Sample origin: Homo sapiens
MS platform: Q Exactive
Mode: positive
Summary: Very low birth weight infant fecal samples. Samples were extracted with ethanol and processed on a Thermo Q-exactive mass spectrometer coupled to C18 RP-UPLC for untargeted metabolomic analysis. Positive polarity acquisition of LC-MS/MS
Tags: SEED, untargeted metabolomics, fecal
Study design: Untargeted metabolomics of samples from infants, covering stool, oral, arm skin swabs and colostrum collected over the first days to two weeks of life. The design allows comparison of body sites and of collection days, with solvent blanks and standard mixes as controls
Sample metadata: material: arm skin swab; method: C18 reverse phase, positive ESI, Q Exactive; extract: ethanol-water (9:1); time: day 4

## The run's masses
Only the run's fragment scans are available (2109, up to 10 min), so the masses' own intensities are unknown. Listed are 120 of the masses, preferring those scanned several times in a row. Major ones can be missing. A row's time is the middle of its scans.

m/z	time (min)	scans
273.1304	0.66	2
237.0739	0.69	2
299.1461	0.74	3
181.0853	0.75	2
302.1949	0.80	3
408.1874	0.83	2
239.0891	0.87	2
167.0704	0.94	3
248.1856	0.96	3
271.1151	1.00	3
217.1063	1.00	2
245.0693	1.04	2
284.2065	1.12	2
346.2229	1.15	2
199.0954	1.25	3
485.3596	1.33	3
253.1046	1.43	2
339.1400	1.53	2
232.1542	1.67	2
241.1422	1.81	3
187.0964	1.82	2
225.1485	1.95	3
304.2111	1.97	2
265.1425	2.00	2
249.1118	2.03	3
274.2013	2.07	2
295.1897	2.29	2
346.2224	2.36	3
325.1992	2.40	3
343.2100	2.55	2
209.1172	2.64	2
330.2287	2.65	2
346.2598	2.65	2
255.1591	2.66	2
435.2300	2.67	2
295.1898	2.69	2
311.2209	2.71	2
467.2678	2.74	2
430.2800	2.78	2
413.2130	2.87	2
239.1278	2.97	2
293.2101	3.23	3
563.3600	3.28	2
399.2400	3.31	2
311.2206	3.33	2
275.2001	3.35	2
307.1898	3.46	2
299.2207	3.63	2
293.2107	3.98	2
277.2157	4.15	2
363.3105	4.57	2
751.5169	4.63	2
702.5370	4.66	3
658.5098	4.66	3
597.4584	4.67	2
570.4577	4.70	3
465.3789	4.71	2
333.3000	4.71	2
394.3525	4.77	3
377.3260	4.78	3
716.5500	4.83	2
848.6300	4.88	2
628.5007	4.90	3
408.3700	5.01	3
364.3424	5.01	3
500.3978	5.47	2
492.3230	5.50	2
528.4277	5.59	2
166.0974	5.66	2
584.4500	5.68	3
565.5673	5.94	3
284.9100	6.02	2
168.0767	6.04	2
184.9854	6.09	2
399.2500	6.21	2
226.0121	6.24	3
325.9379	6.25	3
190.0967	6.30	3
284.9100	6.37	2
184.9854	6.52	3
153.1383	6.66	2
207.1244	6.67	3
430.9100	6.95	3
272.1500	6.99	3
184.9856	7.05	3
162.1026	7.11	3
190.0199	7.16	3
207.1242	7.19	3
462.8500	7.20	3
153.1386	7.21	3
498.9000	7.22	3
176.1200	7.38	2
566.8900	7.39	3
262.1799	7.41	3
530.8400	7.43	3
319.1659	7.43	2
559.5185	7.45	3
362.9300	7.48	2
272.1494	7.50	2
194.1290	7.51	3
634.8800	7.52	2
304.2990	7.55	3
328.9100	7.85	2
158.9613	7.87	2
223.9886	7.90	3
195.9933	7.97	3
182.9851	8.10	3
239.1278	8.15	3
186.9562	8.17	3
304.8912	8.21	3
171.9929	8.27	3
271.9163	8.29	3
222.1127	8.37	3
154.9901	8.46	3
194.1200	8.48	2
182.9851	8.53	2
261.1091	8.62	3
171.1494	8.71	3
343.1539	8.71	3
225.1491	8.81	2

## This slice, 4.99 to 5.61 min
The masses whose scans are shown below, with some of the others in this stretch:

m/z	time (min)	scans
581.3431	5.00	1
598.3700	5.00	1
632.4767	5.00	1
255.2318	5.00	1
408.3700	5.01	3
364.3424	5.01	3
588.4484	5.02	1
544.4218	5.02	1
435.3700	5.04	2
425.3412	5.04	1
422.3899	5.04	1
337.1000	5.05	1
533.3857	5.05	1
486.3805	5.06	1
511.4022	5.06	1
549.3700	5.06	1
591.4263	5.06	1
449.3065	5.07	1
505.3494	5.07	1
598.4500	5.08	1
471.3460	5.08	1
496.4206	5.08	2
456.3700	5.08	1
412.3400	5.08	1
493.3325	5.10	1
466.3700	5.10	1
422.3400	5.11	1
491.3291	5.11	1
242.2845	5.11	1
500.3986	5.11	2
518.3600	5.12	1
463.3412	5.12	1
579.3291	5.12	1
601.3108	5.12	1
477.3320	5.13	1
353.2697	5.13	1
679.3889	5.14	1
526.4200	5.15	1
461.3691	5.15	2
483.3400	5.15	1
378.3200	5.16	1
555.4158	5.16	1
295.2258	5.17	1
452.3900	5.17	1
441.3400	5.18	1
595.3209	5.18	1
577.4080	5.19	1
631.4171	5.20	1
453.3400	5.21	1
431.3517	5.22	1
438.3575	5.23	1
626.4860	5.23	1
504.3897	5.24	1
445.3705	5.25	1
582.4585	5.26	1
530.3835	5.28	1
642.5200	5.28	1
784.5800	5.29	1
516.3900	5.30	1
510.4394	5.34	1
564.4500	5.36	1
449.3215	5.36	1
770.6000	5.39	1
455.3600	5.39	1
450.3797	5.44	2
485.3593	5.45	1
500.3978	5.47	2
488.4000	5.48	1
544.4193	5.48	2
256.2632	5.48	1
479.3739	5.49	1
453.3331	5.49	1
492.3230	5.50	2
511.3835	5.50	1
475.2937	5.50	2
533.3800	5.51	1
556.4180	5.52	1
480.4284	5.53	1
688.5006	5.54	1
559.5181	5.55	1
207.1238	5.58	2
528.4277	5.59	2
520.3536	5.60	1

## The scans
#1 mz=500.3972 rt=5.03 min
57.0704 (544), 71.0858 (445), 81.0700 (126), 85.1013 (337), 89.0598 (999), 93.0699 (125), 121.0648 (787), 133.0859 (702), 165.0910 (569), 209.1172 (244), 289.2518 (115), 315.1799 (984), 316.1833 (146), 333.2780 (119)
Likely formula C28H50O6 ([M+NH4]+, ion C28H54NO6+). Estimated probability 0.93.
Peak assignments:
- 57.0704 C4H9+
- 71.0858 C5H11+
- 81.0700 C6H9+
- 85.1013 C6H13+
- 93.0699 C7H9+
- 121.0648 C8H9O+
- 165.0910 C10H13O2+
- 209.1172 C12H17O3+
- 315.1799 C16H27O6+ loss of C12H27N
Candidates for C28H50O6 [M+NH4]+, with the chance of each:
- 23% CCCCCCCCCCCCc1ccc(OCCOCCOCCOCCOCCO)cc1
- 4% CCCCCCCCCC(C)(C)c1ccc(OCCOCCOCCOCCOCCO)cc1 (in silico)
- 73% something else

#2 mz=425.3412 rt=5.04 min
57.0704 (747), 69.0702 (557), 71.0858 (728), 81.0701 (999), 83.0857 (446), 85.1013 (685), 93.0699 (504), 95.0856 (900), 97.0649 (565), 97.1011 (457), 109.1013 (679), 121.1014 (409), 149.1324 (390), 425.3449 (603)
Composition C29H45O2+; not identified further. A better scan would help confirm this. Estimated probability 0.93.
Peak assignments:
- 57.0704 C4H9+
- 69.0702 C5H9+
- 71.0858 C5H11+
- 81.0701 C6H9+
- 83.0857 C6H11+
- 85.1013 C6H13+
- 93.0699 C7H9+
- 95.0856 C7H11+
- 97.0649 C6H9O+
- 97.1011 C7H13+
- 109.1013 C8H13+
- 149.1324 C11H17+
- 425.3449 precursor

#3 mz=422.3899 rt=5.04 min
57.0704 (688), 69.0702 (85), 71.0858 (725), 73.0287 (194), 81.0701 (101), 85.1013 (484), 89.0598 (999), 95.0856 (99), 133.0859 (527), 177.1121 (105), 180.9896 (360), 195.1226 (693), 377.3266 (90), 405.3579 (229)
Fragments with one fitting formula: 95.0856 C7H11+, 89.0598 C4H9O2+, 85.1013 C6H13+, 81.0701 C6H9+, 73.0287 C3H5O2+, 71.0858 C5H11+, 69.0702 C5H9+, 57.0704 C4H9+. Often a marker: 89.0598 (polyethylene glycol unit); isomers are possible. Formula: undetermined. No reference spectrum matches.

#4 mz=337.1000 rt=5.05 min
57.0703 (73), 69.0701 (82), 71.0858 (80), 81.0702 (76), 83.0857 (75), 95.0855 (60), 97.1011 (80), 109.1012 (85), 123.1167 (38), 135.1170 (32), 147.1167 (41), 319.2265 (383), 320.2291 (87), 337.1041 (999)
Fragments with one fitting formula: 135.1170 C10H15+, 123.1167 C9H15+, 109.1012 C8H13+, 97.1011 C7H13+, 95.0855 C7H11+, 83.0857 C6H11+, 81.0702 C6H9+, 71.0858 C5H11+, 69.0701 C5H9+, 57.0703 C4H9+. Formula: undetermined. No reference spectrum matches.

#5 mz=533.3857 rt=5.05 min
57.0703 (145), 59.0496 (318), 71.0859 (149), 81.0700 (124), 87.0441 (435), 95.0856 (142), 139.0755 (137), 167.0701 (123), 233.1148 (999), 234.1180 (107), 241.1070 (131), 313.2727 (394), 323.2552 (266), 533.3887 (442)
Fragments with one fitting formula: 95.0856 C7H11+, 87.0441 C4H7O2+, 81.0700 C6H9+, 71.0859 C5H11+, 59.0496 C3H7O+, 57.0703 C4H9+. Formula: undetermined. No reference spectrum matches.

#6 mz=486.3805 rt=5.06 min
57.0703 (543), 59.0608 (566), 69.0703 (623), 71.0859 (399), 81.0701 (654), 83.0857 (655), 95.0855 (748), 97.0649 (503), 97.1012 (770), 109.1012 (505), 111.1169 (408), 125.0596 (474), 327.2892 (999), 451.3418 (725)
Ion formula probably C27H52NO6+. Estimated probability 0.59.
Peak assignments:
- 57.0703 C4H9+
- 69.0703 C5H9+
- 71.0859 C5H11+
- 81.0701 C6H9+
- 83.0857 C6H11+
- 95.0855 C7H11+
- 97.0649 C6H9O+
- 97.1012 C7H13+
- 109.1012 C8H13+
- 111.1169 C8H15+
- 125.0596 C7H9O2+
- 327.2892 C20H39O3+ loss of C7H13NO3
- 451.3418 C27H47O5+ loss of H2O + NH3

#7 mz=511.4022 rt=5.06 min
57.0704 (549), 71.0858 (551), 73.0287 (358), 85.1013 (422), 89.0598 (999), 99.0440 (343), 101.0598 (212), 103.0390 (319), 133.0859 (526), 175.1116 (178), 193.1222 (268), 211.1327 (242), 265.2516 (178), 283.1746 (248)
Fragments with one fitting formula: 103.0390 C4H7O3+, 89.0598 C4H9O2+, 85.1013 C6H13+, 73.0287 C3H5O2+, 71.0858 C5H11+, 57.0704 C4H9+. Often a marker: 89.0598 (polyethylene glycol unit); isomers are possible. Candidate ion formulas, none certain: C30H55O6+, score 0.27. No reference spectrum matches.

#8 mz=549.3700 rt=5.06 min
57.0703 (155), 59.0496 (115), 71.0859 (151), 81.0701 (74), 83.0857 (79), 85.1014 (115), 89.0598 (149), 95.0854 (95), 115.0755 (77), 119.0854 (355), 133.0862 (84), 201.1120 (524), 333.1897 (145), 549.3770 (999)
Fragments with one fitting formula: 119.0854 C9H11+, 95.0854 C7H11+, 89.0598 C4H9O2+, 85.1014 C6H13+, 83.0857 C6H11+, 81.0701 C6H9+, 71.0859 C5H11+, 59.0496 C3H7O+, 57.0703 C4H9+. Often a marker: 89.0598 (polyethylene glycol unit); isomers are possible. Formula: undetermined. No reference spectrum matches.

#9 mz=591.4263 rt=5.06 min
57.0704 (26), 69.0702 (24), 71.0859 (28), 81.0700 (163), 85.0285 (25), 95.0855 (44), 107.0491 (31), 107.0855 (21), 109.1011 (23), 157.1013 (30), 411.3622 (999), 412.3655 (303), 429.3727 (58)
[M+H]+ of C35H58O7; a weak lead is CCC(CCC(C)C1CCC2C3C(=O)C=C4CC(OC5OC(CO)C(O)C(O)C5O)CCC4(C)C3CCC12C)C(C)C or something close to it. Estimated probability 0.67.
Peak assignments:
- 81.0700 C6H9+
- 95.0855 C7H11+
- 411.3622 C29H47O+ loss of C6H12O6
- 429.3727 C29H49O2+ loss of C6H10O5

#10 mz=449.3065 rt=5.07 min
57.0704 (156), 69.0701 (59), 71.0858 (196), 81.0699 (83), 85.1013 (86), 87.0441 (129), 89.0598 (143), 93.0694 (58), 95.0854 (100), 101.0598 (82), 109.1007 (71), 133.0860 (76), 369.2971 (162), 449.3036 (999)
Fragments with one fitting formula: 109.1007 C8H13+, 95.0854 C7H11+, 93.0694 C7H9+, 89.0598 C4H9O2+, 87.0441 C4H7O2+, 85.1013 C6H13+, 81.0699 C6H9+, 71.0858 C5H11+, 69.0701 C5H9+, 57.0704 C4H9+. Often a marker: 89.0598 (polyethylene glycol unit); isomers are possible. Formula: undetermined. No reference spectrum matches.

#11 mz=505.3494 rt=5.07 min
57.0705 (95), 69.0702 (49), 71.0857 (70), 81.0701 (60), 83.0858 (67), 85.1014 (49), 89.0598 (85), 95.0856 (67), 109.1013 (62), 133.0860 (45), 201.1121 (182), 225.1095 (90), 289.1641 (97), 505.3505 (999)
Ion formula probably C28H50NaO6+. Estimated probability 0.58.
Peak assignments:
- 57.0705 C4H9+
- 69.0702 C5H9+
- 71.0857 C5H11+
- 81.0701 C6H9+
- 83.0858 C6H11+
- 85.1014 C6H13+
- 95.0856 C7H11+
- 109.1013 C8H13+
- 201.1121 C10H17O4+
- 225.1095 C10H18NaO4+
- 505.3505 precursor

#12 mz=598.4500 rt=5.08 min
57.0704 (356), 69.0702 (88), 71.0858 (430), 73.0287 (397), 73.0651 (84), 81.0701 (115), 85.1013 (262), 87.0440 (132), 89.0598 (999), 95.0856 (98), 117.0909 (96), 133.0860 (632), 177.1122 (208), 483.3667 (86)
Likely formula C30H60O10 ([M+NH4]+, ion C30H64NO10+). Estimated probability 0.96.
Peak assignments:
- 57.0704 C4H9+
- 69.0702 C5H9+
- 71.0858 C5H11+
- 73.0287 C3H5O2+
- 73.0651 C4H9O+
- 81.0701 C6H9+
- 85.1013 C6H13+
- 87.0440 C4H7O2+
- 89.0598 C4H9O2+
- 95.0856 C7H11+
- 117.0909 C6H13O2+
- 133.0860 C6H13O3+
- 177.1122 C8H17O4+
- 483.3667 C28H51O6+
Candidates for C30H60O10 [M+NH4]+, with the chance of each:
- 47% CCCCCCCCCCCCCC(=O)OCCOCCOCCOCCOCCOCCOCCOCCO
- 53% something else

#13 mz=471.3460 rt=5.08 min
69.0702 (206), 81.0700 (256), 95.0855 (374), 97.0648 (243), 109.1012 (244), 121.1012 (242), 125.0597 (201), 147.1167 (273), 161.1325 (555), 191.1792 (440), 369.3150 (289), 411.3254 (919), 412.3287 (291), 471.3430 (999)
Composition C30H47O4+; not identified further. A better scan would help confirm this. Estimated probability 0.92.
Peak assignments:
- 69.0702 C5H9+
- 81.0700 C6H9+
- 95.0855 C7H11+
- 97.0648 C6H9O+
- 109.1012 C8H13+
- 125.0597 C7H9O2+
- 147.1167 C11H15+
- 161.1325 C12H17+
- 191.1792 C14H23+
- 369.3150 C26H41O+ loss of C4H6O3
- 411.3254 C28H43O2+ loss of C2H4O2
- 471.3430 precursor

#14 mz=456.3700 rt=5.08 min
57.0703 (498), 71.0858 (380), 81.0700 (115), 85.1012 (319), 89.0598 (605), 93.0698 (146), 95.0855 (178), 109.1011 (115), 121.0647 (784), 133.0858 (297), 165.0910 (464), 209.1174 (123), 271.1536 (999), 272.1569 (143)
Fragments with one fitting formula: 109.1011 C8H13+, 95.0855 C7H11+, 93.0698 C7H9+, 89.0598 C4H9O2+, 85.1012 C6H13+, 81.0700 C6H9+, 71.0858 C5H11+, 57.0703 C4H9+. Often a marker: 89.0598 (polyethylene glycol unit); isomers are possible. Formula: undetermined. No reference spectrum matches.

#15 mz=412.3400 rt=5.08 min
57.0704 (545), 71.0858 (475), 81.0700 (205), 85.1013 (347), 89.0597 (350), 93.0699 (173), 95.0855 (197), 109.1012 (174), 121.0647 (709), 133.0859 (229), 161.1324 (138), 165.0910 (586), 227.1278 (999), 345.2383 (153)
Likely formula C24H42O4 ([M+NH4]+, ion C24H46NO4+). Estimated probability 0.96.
Peak assignments:
- 57.0704 C4H9+
- 71.0858 C5H11+
- 81.0700 C6H9+
- 85.1013 C6H13+
- 93.0699 C7H9+
- 95.0855 C7H11+
- 109.1012 C8H13+
- 121.0647 C8H9O+
- 161.1324 C12H17+
- 165.0910 C10H13O2+
- 227.1278 C12H19O4+ loss of C12H27N
Candidates for C24H42O4 [M+NH4]+, with the chance of each:
- 16% 2-[2-(2-dodecoxyethoxy)ethoxy]ethoxybenzene, CCCCCCCCCCCCOCCOCCOCCOc1ccccc1
- 84% something else

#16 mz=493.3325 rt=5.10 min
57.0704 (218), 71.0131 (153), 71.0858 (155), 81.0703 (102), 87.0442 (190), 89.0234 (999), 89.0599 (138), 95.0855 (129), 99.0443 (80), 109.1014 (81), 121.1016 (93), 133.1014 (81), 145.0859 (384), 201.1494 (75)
Ion formula probably C30H46NaO4+. A better scan would help confirm this. Estimated probability 0.79.
Peak assignments:
- 57.0704 C4H9+
- 71.0131 C3H3O2+
- 71.0858 C5H11+
- 81.0703 C6H9+
- 87.0442 C4H7O2+
- 89.0234 C3H5O3+
- 95.0855 C7H11+
- 99.0443 C5H7O2+
- 109.1014 C8H13+
- 133.1014 C10H13+
- 145.0859 C7H13O3+
- 201.1494 C11H21O3+
Candidates for C30H46O4 [M+Na]+, with the chance of each:
- 15% enoxolone, CC1(C(=O)O)CCC2(C)CCC3(C)C(=CC(=O)C4C5(C)CCC(O)C(C)(C)C5CCC43C)C2C1
- 85% something else

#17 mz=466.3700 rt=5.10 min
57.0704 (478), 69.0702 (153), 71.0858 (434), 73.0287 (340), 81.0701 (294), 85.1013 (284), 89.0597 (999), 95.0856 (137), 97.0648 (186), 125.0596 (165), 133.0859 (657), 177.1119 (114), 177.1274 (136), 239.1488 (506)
Likely formula C24H48O7 ([M+NH4]+, ion C24H52NO7+). A better scan would help confirm this. Estimated probability 0.87.
Peak assignments:
- 57.0704 C4H9+
- 69.0702 C5H9+
- 71.0858 C5H11+
- 73.0287 C3H5O2+
- 81.0701 C6H9+
- 85.1013 C6H13+
- 95.0856 C7H11+
- 97.0648 C6H9O+
- 125.0596 C7H9O2+
- 177.1274 C12H17O+
- 239.1488 C10H23O6+
Candidates for C24H48O7 [M+NH4]+, with the chance of each:
- 28% CCCCCCCCCCCCCC(=O)OCCOCCOCCOCCOCCO
- 72% something else

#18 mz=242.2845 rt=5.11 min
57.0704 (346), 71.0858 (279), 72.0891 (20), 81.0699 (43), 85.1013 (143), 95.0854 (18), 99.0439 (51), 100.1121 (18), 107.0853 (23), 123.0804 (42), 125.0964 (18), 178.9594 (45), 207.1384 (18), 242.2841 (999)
Composition C16H36N+; not identified further. Estimated probability 1.00.
Peak assignments:
- 57.0704 C4H9+ loss of C12H27N
- 71.0858 C5H11+ loss of C11H25N
- 85.1013 C6H13+ loss of C10H23N
- 100.1121 C6H14N+ loss of C10H22
- 242.2841 precursor

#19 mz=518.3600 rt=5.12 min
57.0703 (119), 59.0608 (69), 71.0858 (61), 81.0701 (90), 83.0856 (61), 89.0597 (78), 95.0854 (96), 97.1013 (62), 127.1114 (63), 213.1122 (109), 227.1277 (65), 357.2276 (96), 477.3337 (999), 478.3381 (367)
Fragments with one fitting formula: 97.1013 C7H13+, 95.0854 C7H11+, 89.0597 C4H9O2+, 83.0856 C6H11+, 81.0701 C6H9+, 71.0858 C5H11+, 59.0608 C2H7N2+, 57.0703 C4H9+. Formula: undetermined. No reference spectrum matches.

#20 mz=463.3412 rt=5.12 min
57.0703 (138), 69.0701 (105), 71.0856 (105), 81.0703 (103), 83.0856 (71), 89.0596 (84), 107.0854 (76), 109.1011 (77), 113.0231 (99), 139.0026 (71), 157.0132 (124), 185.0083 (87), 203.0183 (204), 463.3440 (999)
Ion formula probably C28H47O5+. Estimated probability 0.73.
Peak assignments:
- 57.0703 C4H9+
- 69.0701 C5H9+
- 71.0856 C5H11+
- 81.0703 C6H9+
- 83.0856 C6H11+
- 107.0854 C8H11+
- 109.1011 C8H13+
- 113.0231 C5H5O3+
- 157.0132 C6H5O5+
- 463.3440 precursor

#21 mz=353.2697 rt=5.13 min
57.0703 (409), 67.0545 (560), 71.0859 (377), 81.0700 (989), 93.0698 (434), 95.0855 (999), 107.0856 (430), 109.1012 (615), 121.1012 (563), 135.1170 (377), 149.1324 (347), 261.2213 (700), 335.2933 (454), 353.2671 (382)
Likely formula C21H36O4 ([M+H]+, ion C21H37O4+). Estimated probability 0.89.
Peak assignments:
- 57.0703 C4H9+
- 67.0545 C5H7+
- 71.0859 C5H11+
- 81.0700 C6H9+
- 93.0698 C7H9+
- 95.0855 C7H11+
- 107.0856 C8H11+
- 109.1012 C8H13+
- 135.1170 C10H15+
- 149.1324 C11H17+
- 261.2213 C18H29O+ loss of C3H8O3
- 353.2671 precursor

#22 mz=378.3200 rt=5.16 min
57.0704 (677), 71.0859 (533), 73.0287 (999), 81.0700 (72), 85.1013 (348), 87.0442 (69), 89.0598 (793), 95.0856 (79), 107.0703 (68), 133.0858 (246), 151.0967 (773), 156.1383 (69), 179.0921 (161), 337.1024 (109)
Likely formula C20H40O5 ([M+NH4]+, ion C20H44NO5+). Estimated probability 0.95.
Peak assignments:
- 57.0704 C4H9+
- 71.0859 C5H11+
- 73.0287 C3H5O2+
- 81.0700 C6H9+
- 85.1013 C6H13+
- 87.0442 C4H7O2+
- 95.0856 C7H11+
- 107.0703 C4H11O3+
- 151.0967 C6H15O4+
- 156.1383 C9H18NO+
- 179.0921 C7H15O5+ loss of C13H29N
Candidates for C20H40O5 [M+NH4]+, with the chance of each:
- 17% CCCCCCCCCCCCCOCCOCCOCCOC=O (in silico)
- 83% something else

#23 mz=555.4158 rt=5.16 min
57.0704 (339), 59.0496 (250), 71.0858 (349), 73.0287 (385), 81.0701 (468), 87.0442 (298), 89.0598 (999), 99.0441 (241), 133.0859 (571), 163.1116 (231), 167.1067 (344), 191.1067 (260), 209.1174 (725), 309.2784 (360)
Fragments with one fitting formula: 89.0598 C4H9O2+, 87.0442 C4H7O2+, 81.0701 C6H9+, 73.0287 C3H5O2+, 71.0858 C5H11+, 59.0496 C3H7O+, 57.0704 C4H9+. Often a marker: 89.0598 (polyethylene glycol unit); isomers are possible. Formula: undetermined. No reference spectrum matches.

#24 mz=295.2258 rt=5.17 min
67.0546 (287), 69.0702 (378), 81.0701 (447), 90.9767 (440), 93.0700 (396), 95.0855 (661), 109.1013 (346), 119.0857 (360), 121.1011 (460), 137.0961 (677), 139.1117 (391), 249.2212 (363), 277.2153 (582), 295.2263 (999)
Composition C18H31O3+; not identified further. Estimated probability 1.00.
Peak assignments:
- 67.0546 C5H7+
- 69.0702 C5H9+
- 81.0701 C6H9+
- 93.0700 C7H9+
- 95.0855 C7H11+
- 109.1013 C8H13+ loss of C10H18O3
- 119.0857 C9H11+ loss of C9H20O3
- 137.0961 C9H13O+ loss of C9H18O2
- 139.1117 C9H15O+ loss of C9H16O2
- 249.2212 C17H29O+ loss of CH2O2
- 277.2153 C18H29O2+ loss of H2O
- 295.2263 precursor

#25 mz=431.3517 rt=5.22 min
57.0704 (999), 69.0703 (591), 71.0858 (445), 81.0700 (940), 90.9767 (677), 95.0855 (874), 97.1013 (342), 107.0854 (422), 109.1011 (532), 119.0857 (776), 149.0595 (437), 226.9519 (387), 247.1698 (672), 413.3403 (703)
Composition C28H47O3+; not identified further. Estimated probability 0.99.
Peak assignments:
- 57.0704 C4H9+
- 69.0703 C5H9+
- 71.0858 C5H11+
- 81.0700 C6H9+
- 95.0855 C7H11+
- 97.1013 C7H13+
- 107.0854 C8H11+
- 109.1011 C8H13+
- 119.0857 C9H11+
- 149.0595 C9H9O2+
- 247.1698 C16H23O2+ loss of C12H24O
- 413.3403 C28H45O2+ loss of H2O

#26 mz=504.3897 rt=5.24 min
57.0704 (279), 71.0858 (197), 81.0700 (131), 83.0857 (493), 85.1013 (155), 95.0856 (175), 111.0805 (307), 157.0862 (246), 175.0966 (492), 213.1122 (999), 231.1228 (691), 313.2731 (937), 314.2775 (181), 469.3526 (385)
Likely formula C27H50O7 ([M+NH4]+, ion C27H54NO7+). Estimated probability 1.00.
Peak assignments:
- 57.0704 C4H9+
- 71.0858 C5H11+
- 81.0700 C6H9+
- 83.0857 C6H11+
- 85.1013 C6H13+
- 95.0856 C7H11+
- 111.0805 C7H11O+
- 157.0862 C8H13O3+
- 175.0966 C8H15O4+
- 213.1122 C11H17O4+
- 231.1228 C11H19O5+
- 313.2731 C19H37O3+ loss of C8H17NO4
- 469.3526 C27H49O6+ loss of H2O + NH3

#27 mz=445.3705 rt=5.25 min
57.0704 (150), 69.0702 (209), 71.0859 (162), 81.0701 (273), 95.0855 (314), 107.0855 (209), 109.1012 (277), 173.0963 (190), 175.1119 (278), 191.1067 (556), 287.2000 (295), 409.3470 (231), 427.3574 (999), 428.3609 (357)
Likely formula C29H48O3 ([M+H]+, ion C29H49O3+). Estimated probability 0.97.
Peak assignments:
- 57.0704 C4H9+
- 69.0702 C5H9+
- 71.0859 C5H11+
- 81.0701 C6H9+
- 95.0855 C7H11+
- 107.0855 C8H11+
- 109.1012 C8H13+
- 173.0963 C12H13O+
- 175.1119 C12H15O+
- 191.1067 C12H15O2+
- 287.2000 C19H27O2+ loss of C10H22O
- 409.3470 C29H45O+ loss of 2 H2O
- 427.3574 C29H47O2+ loss of H2O

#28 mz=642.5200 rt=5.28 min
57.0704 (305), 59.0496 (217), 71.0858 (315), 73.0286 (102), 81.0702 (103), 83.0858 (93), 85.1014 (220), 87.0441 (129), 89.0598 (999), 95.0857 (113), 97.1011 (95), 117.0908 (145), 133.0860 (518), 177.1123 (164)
Likely formula C33H68O10 ([M+NH4]+, ion C33H72NO10+). Estimated probability 0.95. Class: Organooxygen compounds.
Peak assignments:
- 57.0704 C4H9+
- 59.0496 C3H7O+
- 71.0858 C5H11+
- 73.0286 C3H5O2+
- 81.0702 C6H9+
- 83.0858 C6H11+
- 85.1014 C6H13+
- 87.0441 C4H7O2+
- 89.0598 C4H9O2+
- 95.0857 C7H11+
- 97.1011 C7H13+
- 117.0908 C6H13O2+
- 133.0860 C6H13O3+
- 177.1123 C8H17O4+

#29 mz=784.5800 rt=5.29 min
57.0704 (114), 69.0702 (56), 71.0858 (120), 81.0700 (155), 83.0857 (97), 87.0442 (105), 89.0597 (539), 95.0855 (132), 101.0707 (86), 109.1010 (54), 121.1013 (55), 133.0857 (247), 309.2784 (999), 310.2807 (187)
Likely formula C40H78O13 ([M+NH4]+, ion C40H82NO13+). Estimated probability 0.93.
Peak assignments:
- 57.0704 C4H9+
- 69.0702 C5H9+
- 71.0858 C5H11+
- 81.0700 C6H9+
- 83.0857 C6H11+
- 87.0442 C4H7O2+
- 89.0597 C4H9O2+
- 95.0855 C7H11+
- 109.1010 C8H13+
- 133.0857 C6H13O3+
- 309.2784 C20H37O2+
Candidates for C40H78O13 [M+NH4]+, with the chance of each:
- 20% CCCCCCCCC=CCCCCCCCC(=O)OCCOCCOCCOCCOCCOCCOCCOCCOCCOCCOCCO (in silico)
- 80% something else

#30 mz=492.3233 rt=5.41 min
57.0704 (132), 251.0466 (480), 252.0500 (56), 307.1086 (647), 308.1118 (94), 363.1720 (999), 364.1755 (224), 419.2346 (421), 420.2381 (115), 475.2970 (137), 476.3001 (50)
[M+NH4]+ of C28H43O4P; best candidate, uncertain: bis(2,4-ditert-butylphenyl) hydrogen phosphate, CC(C)(C)c1ccc(OP(=O)(O)Oc2ccc(C(C)(C)C)cc2C(C)(C)C)c(C(C)(C)C)c1. Estimated probability 0.64.
Peak assignments:
- 57.0704 C4H9+
- 251.0466 C12H12O4P+
- 307.1086 C16H20O4P+ loss of C12H27N
- 363.1720 C20H28O4P+ loss of C8H19N
- 419.2346 C24H36O4P+ loss of C4H11N
- 475.2970 C28H44O4P+ loss of NH3
Candidates for C28H43O4P [M+NH4]+, with the chance of each:
- 64% bis(2,4-ditert-butylphenyl) hydrogen phosphate, CC(C)(C)c1ccc(OP(=O)(O)Oc2ccc(C(C)(C)C)cc2C(C)(C)C)c(C(C)(C)C)c1
- 4% bis(2,6-ditert-butylphenyl) hydrogen phosphate, CC(C)(C)c1cccc(C(C)(C)C)c1OP(=O)(O)Oc1c(C(C)(C)C)cccc1C(C)(C)C
- 3% bis(3,5-ditert-butylphenyl) hydrogen phosphate, CC(C)(C)c1cc(OP(=O)(O)Oc2cc(C(C)(C)C)cc(C(C)(C)C)c2)cc(C(C)(C)C)c1
- 29% something else

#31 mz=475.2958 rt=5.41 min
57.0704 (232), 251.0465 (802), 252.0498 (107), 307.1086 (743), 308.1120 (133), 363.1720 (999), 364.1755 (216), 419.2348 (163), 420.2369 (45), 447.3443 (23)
Comes out with scan 30, and the two masses fit one molecule, C28H43O4P, as [M+NH4]+ there and [M+H]+ here. So this ion is probably C28H44O4P+.
Peak assignments:
- 57.0704 C4H9+
- 251.0465 C12H12O4P+
- 307.1086 C16H20O4P+ loss of C12H24
- 363.1720 C20H28O4P+ loss of C8H16
- 419.2348 C24H36O4P+ loss of C4H8

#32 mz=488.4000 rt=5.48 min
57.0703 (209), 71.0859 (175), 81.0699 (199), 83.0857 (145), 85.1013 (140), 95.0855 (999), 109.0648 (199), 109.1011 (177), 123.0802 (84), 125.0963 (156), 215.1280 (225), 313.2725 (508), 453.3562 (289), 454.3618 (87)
Fragments with one fitting formula: 109.1011 C8H13+, 95.0855 C7H11+, 85.1013 C6H13+, 83.0857 C6H11+, 81.0699 C6H9+, 71.0859 C5H11+, 57.0703 C4H9+. Formula: undetermined. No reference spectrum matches.

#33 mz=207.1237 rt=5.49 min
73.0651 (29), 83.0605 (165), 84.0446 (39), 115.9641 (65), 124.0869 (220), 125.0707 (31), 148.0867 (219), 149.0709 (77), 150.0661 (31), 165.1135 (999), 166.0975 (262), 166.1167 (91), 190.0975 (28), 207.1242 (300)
Likely formula C10H14N4O ([M+H]+, ion C10H15N4O+). Estimated probability 0.79.
Peak assignments:
- 83.0605 C4H7N2+ loss of C6H8N2O
- 124.0869 C6H10N3+ loss of C4H5NO
- 148.0867 C8H10N3+ loss of C2H5NO
- 149.0709 C8H9N2O+ loss of C2H6N2
- 165.1135 C8H13N4+ loss of C2H2O
- 166.0975 C8H12N3O+ loss of C2H3N
- 207.1242 precursor

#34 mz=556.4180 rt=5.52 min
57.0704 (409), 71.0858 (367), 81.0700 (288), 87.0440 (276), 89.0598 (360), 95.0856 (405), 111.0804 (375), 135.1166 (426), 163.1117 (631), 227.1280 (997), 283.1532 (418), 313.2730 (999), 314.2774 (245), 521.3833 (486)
Likely formula C31H54O7 ([M+NH4]+, ion C31H58NO7+). Estimated probability 0.97. Class: Glycerolipids.
Peak assignments:
- 57.0704 C4H9+
- 71.0858 C5H11+
- 81.0700 C6H9+
- 87.0440 C4H7O2+
- 95.0856 C7H11+
- 111.0804 C7H11O+
- 135.1166 C10H15+
- 163.1117 C11H15O+
- 227.1280 C12H19O4+
- 283.1532 C15H23O5+
- 313.2730 C19H37O3+
- 521.3833 C31H53O6+ loss of H2O + NH3

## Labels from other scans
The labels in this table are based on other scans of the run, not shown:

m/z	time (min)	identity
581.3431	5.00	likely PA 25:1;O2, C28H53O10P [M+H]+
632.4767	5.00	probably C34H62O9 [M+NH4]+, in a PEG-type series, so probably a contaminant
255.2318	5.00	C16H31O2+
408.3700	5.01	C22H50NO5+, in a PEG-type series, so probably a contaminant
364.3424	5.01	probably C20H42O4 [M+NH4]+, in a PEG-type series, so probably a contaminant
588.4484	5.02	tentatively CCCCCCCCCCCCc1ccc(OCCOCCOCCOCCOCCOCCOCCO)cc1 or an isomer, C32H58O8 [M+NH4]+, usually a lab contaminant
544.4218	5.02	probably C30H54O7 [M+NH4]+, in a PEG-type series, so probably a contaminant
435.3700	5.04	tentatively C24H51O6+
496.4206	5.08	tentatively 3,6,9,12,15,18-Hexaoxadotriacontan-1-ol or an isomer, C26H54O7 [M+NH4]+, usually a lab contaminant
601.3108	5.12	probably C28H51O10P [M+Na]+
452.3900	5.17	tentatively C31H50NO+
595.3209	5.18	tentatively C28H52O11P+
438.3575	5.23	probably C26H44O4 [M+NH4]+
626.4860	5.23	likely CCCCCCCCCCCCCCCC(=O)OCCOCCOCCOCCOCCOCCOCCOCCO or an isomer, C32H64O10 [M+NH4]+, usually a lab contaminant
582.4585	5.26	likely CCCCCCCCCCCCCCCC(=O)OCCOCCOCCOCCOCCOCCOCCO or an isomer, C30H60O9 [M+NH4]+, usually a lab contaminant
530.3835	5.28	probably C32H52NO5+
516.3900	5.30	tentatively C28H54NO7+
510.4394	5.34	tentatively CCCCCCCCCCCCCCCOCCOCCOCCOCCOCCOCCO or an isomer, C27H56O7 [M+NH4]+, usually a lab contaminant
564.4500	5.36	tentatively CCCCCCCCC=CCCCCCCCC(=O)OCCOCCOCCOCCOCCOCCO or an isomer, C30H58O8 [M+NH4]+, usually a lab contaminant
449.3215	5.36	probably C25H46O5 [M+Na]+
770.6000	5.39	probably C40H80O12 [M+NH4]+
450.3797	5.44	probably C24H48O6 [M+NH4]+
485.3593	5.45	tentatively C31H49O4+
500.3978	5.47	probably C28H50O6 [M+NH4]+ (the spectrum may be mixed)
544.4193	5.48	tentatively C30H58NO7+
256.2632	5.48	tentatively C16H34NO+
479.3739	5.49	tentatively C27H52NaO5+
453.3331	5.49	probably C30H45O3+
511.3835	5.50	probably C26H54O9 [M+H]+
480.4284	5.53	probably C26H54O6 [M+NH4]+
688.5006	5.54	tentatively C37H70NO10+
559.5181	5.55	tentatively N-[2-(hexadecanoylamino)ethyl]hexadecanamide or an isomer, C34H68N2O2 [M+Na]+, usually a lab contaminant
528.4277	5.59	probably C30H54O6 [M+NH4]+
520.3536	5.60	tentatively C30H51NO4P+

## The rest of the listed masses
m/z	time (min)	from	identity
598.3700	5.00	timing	probably [M+NH4]+ of the molecule that gives 581.3431 (likely PA 25:1;O2)
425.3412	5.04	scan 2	probably C29H45O2+
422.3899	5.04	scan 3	unknown
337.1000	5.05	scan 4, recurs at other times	unknown (perhaps background, or a peak's tail)
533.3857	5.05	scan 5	unknown
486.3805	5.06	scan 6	tentatively C27H52NO6+
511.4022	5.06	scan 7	unknown
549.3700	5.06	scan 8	unknown
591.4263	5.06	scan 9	tentatively CCC(CCC(C)C1CCC2C3C(=O)C=C4CC(OC5OC(CO)C(O)C(O)C5O)CCC4(C)C3CCC12C)C(C)C or an isomer, C35H58O7 [M+H]+
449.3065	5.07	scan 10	unknown
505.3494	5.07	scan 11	tentatively C28H50NaO6+
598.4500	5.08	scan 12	probably C30H60O10 [M+NH4]+
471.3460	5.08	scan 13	probably C30H47O4+
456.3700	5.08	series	probably an ethoxylated polymer, in a series with steps of C2H4O
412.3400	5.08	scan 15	probably C24H42O4 [M+NH4]+
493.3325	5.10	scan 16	tentatively C30H46NaO4+
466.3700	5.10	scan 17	probably C24H48O7 [M+NH4]+
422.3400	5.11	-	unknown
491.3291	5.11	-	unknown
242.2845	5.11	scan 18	C16H36N+
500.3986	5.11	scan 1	probably C28H50O6 [M+NH4]+, in a PEG-type series, so probably a contaminant
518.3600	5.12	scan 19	unknown
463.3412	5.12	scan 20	tentatively C28H47O5+
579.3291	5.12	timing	probably [M+H]+ of the molecule that gives 601.3108 (C28H51O10P)
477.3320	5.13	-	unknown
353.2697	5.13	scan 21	probably C21H36O4 [M+H]+
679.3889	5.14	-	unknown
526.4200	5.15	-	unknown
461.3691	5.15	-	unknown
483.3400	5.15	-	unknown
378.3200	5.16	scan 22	probably C20H40O5 [M+NH4]+
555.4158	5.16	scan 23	unknown
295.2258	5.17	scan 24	C18H31O3+
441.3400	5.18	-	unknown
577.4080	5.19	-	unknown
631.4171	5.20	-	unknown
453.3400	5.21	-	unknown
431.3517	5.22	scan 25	C28H47O3+
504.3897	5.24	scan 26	probably C27H50O7 [M+NH4]+
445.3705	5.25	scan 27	probably C29H48O3 [M+H]+
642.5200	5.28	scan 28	probably C33H68O10 [M+NH4]+
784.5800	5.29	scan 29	probably C40H78O13 [M+NH4]+
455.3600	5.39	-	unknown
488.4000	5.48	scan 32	unknown
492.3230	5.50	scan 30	tentatively bis(2,4-ditert-butylphenyl) hydrogen phosphate, C28H43O4P [M+NH4]+, usually a lab contaminant
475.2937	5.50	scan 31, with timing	probably [M+H]+ of the molecule that gives 492.3230 (C28H43O4P), usually a lab contaminant
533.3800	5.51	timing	probably [M+Na]+ of the molecule that gives 528.4277 (C30H54O6)
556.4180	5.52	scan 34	probably C31H54O7 [M+NH4]+
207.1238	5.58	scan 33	probably C10H14N4O [M+H]+

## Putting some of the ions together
- At 5.00 min, 2 masses probably come from one molecule, likely PA 25:1;O2 (C28H53O10P): 581.3431 [M+H]+ and 598.3700 [M+NH4]+.
- At 5.12 min, 2 masses probably come from one molecule, C28H51O10P: 601.3108 [M+Na]+ and 579.3291 [M+H]+.
- At 5.50 min, 2 masses probably come from one molecule, tentatively bis(2,4-ditert-butylphenyl) hydrogen phosphate (C28H43O4P), usually a lab contaminant: 492.3230 [M+NH4]+ and 475.2937 [M+H]+.
- At 5.59 min, 2 masses probably come from one molecule, C30H54O6: 528.4277 [M+NH4]+ and 533.3800 [M+Na]+.